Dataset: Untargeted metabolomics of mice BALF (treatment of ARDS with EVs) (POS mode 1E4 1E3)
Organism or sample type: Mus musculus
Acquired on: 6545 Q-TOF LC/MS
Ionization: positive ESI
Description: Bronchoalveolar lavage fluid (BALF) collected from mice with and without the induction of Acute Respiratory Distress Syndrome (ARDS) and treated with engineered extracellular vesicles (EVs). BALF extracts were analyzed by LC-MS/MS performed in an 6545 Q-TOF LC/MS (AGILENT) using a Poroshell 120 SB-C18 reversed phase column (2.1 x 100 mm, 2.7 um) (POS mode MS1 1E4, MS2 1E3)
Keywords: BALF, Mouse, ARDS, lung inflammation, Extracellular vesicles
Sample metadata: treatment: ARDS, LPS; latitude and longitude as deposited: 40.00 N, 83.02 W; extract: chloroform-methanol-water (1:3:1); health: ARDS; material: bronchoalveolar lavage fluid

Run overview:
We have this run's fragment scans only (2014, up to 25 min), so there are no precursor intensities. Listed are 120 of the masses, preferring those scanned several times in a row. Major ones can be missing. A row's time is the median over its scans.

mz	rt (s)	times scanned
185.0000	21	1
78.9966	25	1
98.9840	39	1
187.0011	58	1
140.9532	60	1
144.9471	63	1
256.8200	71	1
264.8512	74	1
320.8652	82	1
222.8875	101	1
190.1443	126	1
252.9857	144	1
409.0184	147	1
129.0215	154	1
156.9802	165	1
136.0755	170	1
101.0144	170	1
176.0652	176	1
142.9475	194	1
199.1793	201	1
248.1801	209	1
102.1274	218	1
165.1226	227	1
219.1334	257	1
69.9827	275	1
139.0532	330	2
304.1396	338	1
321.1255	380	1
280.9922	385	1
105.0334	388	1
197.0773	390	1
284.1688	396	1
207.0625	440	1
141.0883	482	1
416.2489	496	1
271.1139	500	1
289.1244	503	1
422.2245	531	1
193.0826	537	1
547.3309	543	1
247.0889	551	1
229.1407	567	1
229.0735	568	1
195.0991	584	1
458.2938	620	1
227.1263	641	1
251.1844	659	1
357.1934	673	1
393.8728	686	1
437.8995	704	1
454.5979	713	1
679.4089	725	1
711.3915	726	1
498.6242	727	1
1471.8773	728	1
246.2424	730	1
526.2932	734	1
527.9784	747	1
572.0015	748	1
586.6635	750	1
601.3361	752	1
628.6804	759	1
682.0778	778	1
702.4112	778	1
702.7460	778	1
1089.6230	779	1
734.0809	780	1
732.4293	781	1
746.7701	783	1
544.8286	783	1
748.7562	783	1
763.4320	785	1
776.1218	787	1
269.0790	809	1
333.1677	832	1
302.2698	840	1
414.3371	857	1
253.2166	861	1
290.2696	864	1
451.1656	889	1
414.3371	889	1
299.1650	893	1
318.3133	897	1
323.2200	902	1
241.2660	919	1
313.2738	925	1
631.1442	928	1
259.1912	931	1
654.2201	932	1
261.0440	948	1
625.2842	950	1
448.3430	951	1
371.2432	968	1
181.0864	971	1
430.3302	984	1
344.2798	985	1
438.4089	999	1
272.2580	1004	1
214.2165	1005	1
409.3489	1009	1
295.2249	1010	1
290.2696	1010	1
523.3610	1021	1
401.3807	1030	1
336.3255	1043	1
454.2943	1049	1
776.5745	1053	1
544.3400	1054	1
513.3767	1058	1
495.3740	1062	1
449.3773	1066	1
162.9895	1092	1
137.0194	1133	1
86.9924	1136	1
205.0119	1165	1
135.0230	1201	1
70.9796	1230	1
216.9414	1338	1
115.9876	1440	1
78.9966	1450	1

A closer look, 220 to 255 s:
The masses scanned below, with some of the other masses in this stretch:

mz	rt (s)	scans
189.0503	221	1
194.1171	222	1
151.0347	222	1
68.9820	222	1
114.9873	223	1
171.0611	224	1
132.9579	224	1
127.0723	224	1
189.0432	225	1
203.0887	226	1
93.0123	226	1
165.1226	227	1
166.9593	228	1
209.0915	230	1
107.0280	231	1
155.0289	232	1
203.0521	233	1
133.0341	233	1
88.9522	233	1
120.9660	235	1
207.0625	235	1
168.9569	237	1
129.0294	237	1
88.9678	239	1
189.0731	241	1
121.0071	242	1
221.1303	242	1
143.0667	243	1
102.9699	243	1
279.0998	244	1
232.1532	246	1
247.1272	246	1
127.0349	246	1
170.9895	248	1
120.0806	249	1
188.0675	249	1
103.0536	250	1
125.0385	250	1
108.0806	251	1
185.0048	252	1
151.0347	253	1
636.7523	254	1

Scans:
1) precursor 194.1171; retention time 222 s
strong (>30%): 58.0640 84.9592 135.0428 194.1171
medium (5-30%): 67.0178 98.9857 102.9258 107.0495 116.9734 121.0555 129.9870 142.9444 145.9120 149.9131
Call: C11H16NO2+; most likely C11H15NO2 as [M+H]+. No structure assigned.
Possible structures for C11H15NO2 [M+H]+ (probability): 0.08 Butyl 4-aminobenzoate, CCCCOC(=O)c1ccc(N)cc1; 0.04 CNC(C)Cc1cccc(C(=O)O)c1 (in silico); 0.88 not listed
Assigned peaks: 58.0640 C3H8N+ (loss of C8H8O2); 67.0178 C4H3O+ (loss of C7H13NO); 107.0495 C7H7O+ (loss of C4H9NO); 135.0428 C8H7O2+ (loss of C3H9N); 194.1171 precursor

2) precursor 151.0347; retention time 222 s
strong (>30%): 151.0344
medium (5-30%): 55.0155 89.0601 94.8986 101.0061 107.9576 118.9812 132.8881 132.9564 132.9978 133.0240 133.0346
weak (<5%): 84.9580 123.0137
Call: Neutral losses: H2O to 133.0240.

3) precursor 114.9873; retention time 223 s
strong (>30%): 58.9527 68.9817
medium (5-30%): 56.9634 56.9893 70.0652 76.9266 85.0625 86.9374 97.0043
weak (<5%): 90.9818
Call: Reads as inorganic or metal-containing ion.

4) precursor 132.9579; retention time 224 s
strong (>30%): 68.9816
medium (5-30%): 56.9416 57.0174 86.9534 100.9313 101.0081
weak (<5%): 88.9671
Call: Reads as inorganic or metal-containing ion.

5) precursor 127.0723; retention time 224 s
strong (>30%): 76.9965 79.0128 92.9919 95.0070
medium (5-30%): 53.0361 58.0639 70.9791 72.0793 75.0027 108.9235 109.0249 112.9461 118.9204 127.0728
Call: Composition C5H12NaO2+; not identified further. This ion alone may not settle the call. Much of the strong signal is not assigned to this ion.

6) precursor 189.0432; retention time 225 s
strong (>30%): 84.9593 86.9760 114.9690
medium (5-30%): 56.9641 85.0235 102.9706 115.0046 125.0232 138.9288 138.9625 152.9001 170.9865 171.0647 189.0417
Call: Reads as calcium adduct ion (CaC6H13O4+).

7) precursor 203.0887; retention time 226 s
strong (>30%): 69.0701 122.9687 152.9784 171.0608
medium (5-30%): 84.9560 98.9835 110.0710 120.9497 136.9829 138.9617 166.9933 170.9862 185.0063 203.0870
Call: Neutral losses: CH4O to 171.0608.

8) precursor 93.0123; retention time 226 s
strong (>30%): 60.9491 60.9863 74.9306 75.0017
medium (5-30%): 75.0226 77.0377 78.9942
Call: Tentative composition CH5N2OS+. The call may need more than this one scan.
Possible structures for CH4N2OS [M+H]+ (probability): 0.07 hydroxythiourea, NC(=S)NO; 0.05 diazenyl-methyl-oxidosulfanium, C[S+]([O-])N=N; 0.88 not listed

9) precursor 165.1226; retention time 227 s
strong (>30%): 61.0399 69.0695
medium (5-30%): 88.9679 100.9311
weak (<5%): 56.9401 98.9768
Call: Tentative composition C6H17N2O3+.
Assigned peaks: 69.0695 C5H9+

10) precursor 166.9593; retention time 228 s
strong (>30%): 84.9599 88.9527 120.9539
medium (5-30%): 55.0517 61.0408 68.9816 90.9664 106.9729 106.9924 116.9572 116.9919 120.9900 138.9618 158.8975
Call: Reads as inorganic or metal-containing ion. A better scan would help confirm this.

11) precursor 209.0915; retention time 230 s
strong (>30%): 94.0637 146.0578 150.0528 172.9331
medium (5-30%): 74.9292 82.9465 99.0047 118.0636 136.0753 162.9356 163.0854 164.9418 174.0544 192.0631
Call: Tentatively Kynurenine, Nc1ccccc1C(=O)CC(N)C(=O)O (C10H12N2O3, [M+H]+).
Possible structures for C10H12N2O3 [M+H]+ (probability): 0.56 Kynurenine, Nc1ccccc1C(=O)CC(N)C(=O)O; 0.44 not listed
Assigned peaks: 94.0637 C6H8N+ (loss of C4H5NO3); 118.0636 C8H8N+ (loss of C2H5NO3); 136.0753 C8H10NO+ (loss of C2H3NO2); 146.0578 C9H8NO+ (loss of CH5NO2); 150.0528 C8H8NO2+ (loss of C2H5NO); 163.0854 C9H11N2O+ (loss of CH2O2); 174.0544 C10H8NO2+ (loss of H2O + NH3); 192.0631 C10H10NO3+ (loss of NH3)

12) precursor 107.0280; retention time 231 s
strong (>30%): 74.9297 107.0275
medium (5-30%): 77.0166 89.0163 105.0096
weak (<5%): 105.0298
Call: Neutral losses: H2O to 89.0163, CH2O to 77.0166.

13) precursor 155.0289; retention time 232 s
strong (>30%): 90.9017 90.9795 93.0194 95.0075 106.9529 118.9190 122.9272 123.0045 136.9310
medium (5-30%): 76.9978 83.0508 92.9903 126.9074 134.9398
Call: Reads as inorganic or metal-containing ion. A better scan would help confirm this.

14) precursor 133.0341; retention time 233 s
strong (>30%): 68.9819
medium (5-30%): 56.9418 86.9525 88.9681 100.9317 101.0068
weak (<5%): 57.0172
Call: Reads as magnesium adduct ion (MgC3H9O4+).

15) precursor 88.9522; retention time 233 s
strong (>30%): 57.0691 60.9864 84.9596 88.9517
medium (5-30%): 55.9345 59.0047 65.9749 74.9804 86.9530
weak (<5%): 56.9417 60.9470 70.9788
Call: Reads as inorganic or metal-containing ion.

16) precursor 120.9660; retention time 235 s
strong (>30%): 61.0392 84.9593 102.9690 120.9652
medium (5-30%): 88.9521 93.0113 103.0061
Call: Reads as inorganic or metal-containing ion.

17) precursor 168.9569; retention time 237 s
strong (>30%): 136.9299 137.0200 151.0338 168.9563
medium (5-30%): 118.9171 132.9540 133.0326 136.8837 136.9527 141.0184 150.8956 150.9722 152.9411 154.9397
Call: Reads as inorganic or metal-containing ion. A better scan would help confirm this.

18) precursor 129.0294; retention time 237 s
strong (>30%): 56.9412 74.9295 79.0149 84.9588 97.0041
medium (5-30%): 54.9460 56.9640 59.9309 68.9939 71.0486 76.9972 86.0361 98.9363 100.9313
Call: Reads as inorganic or metal-containing ion. A better scan would help confirm this.

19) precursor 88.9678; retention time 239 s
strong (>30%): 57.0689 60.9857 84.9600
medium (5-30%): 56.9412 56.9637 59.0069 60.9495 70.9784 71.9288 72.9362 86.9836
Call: Reads as inorganic or metal-containing ion.

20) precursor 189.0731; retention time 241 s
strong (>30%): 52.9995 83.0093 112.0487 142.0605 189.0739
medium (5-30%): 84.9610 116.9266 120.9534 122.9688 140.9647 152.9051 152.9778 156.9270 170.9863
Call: Ranked ion formulas (unconfirmed): C6H14NaO5+ 0.14.

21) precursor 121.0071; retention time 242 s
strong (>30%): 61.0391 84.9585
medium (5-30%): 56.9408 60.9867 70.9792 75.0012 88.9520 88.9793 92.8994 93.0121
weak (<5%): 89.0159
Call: Reads as inorganic or metal-containing ion. A better scan would help confirm this.

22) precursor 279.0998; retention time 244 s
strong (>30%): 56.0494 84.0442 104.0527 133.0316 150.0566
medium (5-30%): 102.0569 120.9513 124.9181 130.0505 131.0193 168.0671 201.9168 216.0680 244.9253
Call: [M+H]+ of C10H18N2O5S. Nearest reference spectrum gamma-Glutamylmethionine, C(CC(=O)NC(CCSC)C(=O)O)C(N)C(=O)O; the fit is partial, so an isomer is as likely. Belongs to Carboxylic acids and derivatives.
Assigned peaks: 56.0494 C3H6N+; 84.0442 C4H6NO+ (loss of C6H13NO4S); 104.0527 C4H10NS+ (loss of C6H9NO5); 130.0505 C5H8NO3+ (loss of C5H11NO2S); 133.0316 C5H9O2S+ (loss of C5H10N2O3); 150.0566 C5H12NO2S+ (loss of C5H7NO3); 168.0671 C5H14NO3S+ (loss of C5H5NO2); 216.0680 C9H14NO3S+ (loss of CH5NO2)

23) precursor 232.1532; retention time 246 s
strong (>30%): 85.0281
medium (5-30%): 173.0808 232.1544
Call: Lipid CAR 4:0 (C11H22NO4, [M]+), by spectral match. (acylcarnitine).
Assigned peaks: 85.0281 C4H5O2+ (loss of C7H17NO2); 173.0808 C8H13O4+ (loss of C3H9N); 232.1544 precursor

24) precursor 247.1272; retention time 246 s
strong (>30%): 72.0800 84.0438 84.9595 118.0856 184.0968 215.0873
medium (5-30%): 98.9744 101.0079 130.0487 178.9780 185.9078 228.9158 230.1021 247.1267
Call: Tentatively gamma-glutamylvaline, CC(C)C(NC(=O)CCC(N)C(=O)O)C(=O)O (C10H18N2O5, [M+H]+). Class: Carboxylic acids and derivatives.
Possible structures for C10H18N2O5 [M+H]+ (probability): 0.66 gamma-glutamylvaline, CC(C)C(NC(=O)CCC(N)C(=O)O)C(=O)O; 0.04 2-amino-5-[[(1S)-1-carboxybutyl]amino]-5-oxopentanoic acid, CCCC(NC(=O)CCC(N)C(=O)O)C(=O)O; 0.30 not listed
Assigned peaks: 72.0800 C4H10N+ (loss of C6H9NO5); 84.0438 C4H6NO+ (loss of C6H13NO4); 118.0856 C5H12NO2+ (loss of C5H7NO3); 130.0487 C5H8NO3+ (loss of C5H11NO2); 184.0968 C9H14NO3+ (loss of CH5NO2); 230.1021 C10H16NO5+ (loss of NH3); 247.1267 precursor

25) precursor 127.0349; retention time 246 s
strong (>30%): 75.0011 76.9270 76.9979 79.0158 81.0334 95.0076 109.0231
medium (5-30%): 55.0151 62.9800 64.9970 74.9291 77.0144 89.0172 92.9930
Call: Reads as magnesium adduct ion (MgC3H7N2O2+). A better scan would help confirm this.

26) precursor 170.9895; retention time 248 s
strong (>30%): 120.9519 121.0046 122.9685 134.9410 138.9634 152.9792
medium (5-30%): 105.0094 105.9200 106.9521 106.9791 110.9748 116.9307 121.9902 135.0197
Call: Reads as inorganic or metal-containing ion.

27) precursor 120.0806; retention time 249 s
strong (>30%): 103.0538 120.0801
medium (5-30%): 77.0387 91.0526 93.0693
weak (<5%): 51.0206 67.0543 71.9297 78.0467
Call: Composition C8H10N+; not identified further.
Assigned peaks: 67.0543 C5H7+ (loss of C3H3N); 77.0387 C6H5+ (loss of C2H5N); 91.0526 C7H7+ (loss of CH3N); 93.0693 C7H9+ (loss of HCN); 103.0538 C8H7+ (loss of NH3); 120.0801 precursor

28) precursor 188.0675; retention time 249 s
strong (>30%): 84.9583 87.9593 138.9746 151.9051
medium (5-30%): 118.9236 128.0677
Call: Tentative composition C9H11NNaO2+. This ion alone may not settle the call. Much of the strong signal is not assigned to this ion.

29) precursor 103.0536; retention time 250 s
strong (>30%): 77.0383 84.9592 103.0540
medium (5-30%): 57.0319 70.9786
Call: Composition C8H7+; not identified further. Possibly formed in the source.

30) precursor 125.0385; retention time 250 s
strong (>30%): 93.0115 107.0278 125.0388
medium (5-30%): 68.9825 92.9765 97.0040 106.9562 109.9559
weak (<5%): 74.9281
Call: Reads as aluminium adduct ion (AlC2H10O4+).

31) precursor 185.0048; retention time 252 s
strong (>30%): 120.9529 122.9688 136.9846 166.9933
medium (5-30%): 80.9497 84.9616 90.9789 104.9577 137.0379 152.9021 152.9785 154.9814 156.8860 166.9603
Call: Reads as inorganic or metal-containing ion.

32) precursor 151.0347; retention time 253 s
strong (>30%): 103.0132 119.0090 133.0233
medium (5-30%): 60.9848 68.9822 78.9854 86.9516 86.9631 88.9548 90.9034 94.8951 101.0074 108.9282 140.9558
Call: Neutral losses: H2O to 133.0233, CH4O to 119.0090.

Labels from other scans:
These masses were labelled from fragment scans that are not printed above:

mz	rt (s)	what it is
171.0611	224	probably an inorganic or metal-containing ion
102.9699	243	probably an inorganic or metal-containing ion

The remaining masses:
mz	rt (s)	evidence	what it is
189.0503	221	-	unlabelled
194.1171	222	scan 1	probably C11H15NO2 [M+H]+
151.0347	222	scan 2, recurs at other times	unlabelled (perhaps background, or a peak's tail)
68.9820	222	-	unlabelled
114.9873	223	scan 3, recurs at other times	probably an inorganic or metal-containing ion (perhaps background, or a peak's tail)
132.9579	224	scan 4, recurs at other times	probably an inorganic or metal-containing ion (perhaps background, or a peak's tail)
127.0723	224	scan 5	probably C5H12NaO2+ (the spectrum may be mixed)
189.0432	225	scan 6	probably a calcium adduct ion
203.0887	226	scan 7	unlabelled
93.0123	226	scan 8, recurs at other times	tentatively CH5N2OS+ (perhaps background, or a peak's tail)
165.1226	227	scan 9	tentatively C6H17N2O3+
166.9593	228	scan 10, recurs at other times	probably an inorganic or metal-containing ion (perhaps background, or a peak's tail)
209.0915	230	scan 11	tentatively Kynurenine, C10H12N2O3 [M+H]+
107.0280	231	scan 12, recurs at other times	unlabelled (perhaps background, or a peak's tail)
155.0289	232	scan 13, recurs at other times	probably an inorganic or metal-containing ion (perhaps background, or a peak's tail)
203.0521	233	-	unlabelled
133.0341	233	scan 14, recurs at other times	probably a magnesium adduct ion (perhaps background, or a peak's tail)
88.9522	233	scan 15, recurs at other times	probably an inorganic or metal-containing ion (perhaps background, or a peak's tail)
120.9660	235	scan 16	probably an inorganic or metal-containing ion
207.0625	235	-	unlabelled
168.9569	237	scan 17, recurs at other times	probably an inorganic or metal-containing ion (perhaps background, or a peak's tail)
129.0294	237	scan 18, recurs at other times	probably an inorganic or metal-containing ion (perhaps background, or a peak's tail)
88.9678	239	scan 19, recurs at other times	probably an inorganic or metal-containing ion (perhaps background, or a peak's tail)
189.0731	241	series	likely a PEG-type polymer or detergent, one of a series with steps of C2H4O
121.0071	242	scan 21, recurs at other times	probably an inorganic or metal-containing ion (perhaps background, or a peak's tail)
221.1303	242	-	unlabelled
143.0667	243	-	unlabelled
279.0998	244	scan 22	tentatively gamma-Glutamylmethionine or an isomer, C10H18N2O5S [M+H]+
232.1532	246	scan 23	putatively CAR 4:0, C11H22NO4 [M]+
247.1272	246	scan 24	tentatively gamma-glutamylvaline, C10H18N2O5 [M+H]+
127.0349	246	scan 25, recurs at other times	probably a magnesium adduct ion (perhaps background, or a peak's tail)
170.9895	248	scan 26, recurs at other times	probably an inorganic or metal-containing ion (perhaps background, or a peak's tail)
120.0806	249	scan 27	C8H10N+
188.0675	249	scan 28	tentatively C9H11NNaO2+ (the spectrum may be mixed)
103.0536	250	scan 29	probably C8H7+
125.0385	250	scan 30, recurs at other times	probably an aluminium adduct ion (perhaps background, or a peak's tail)
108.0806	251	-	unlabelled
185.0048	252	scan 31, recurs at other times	probably an inorganic or metal-containing ion (perhaps background, or a peak's tail)
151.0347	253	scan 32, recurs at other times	unlabelled (perhaps background, or a peak's tail)
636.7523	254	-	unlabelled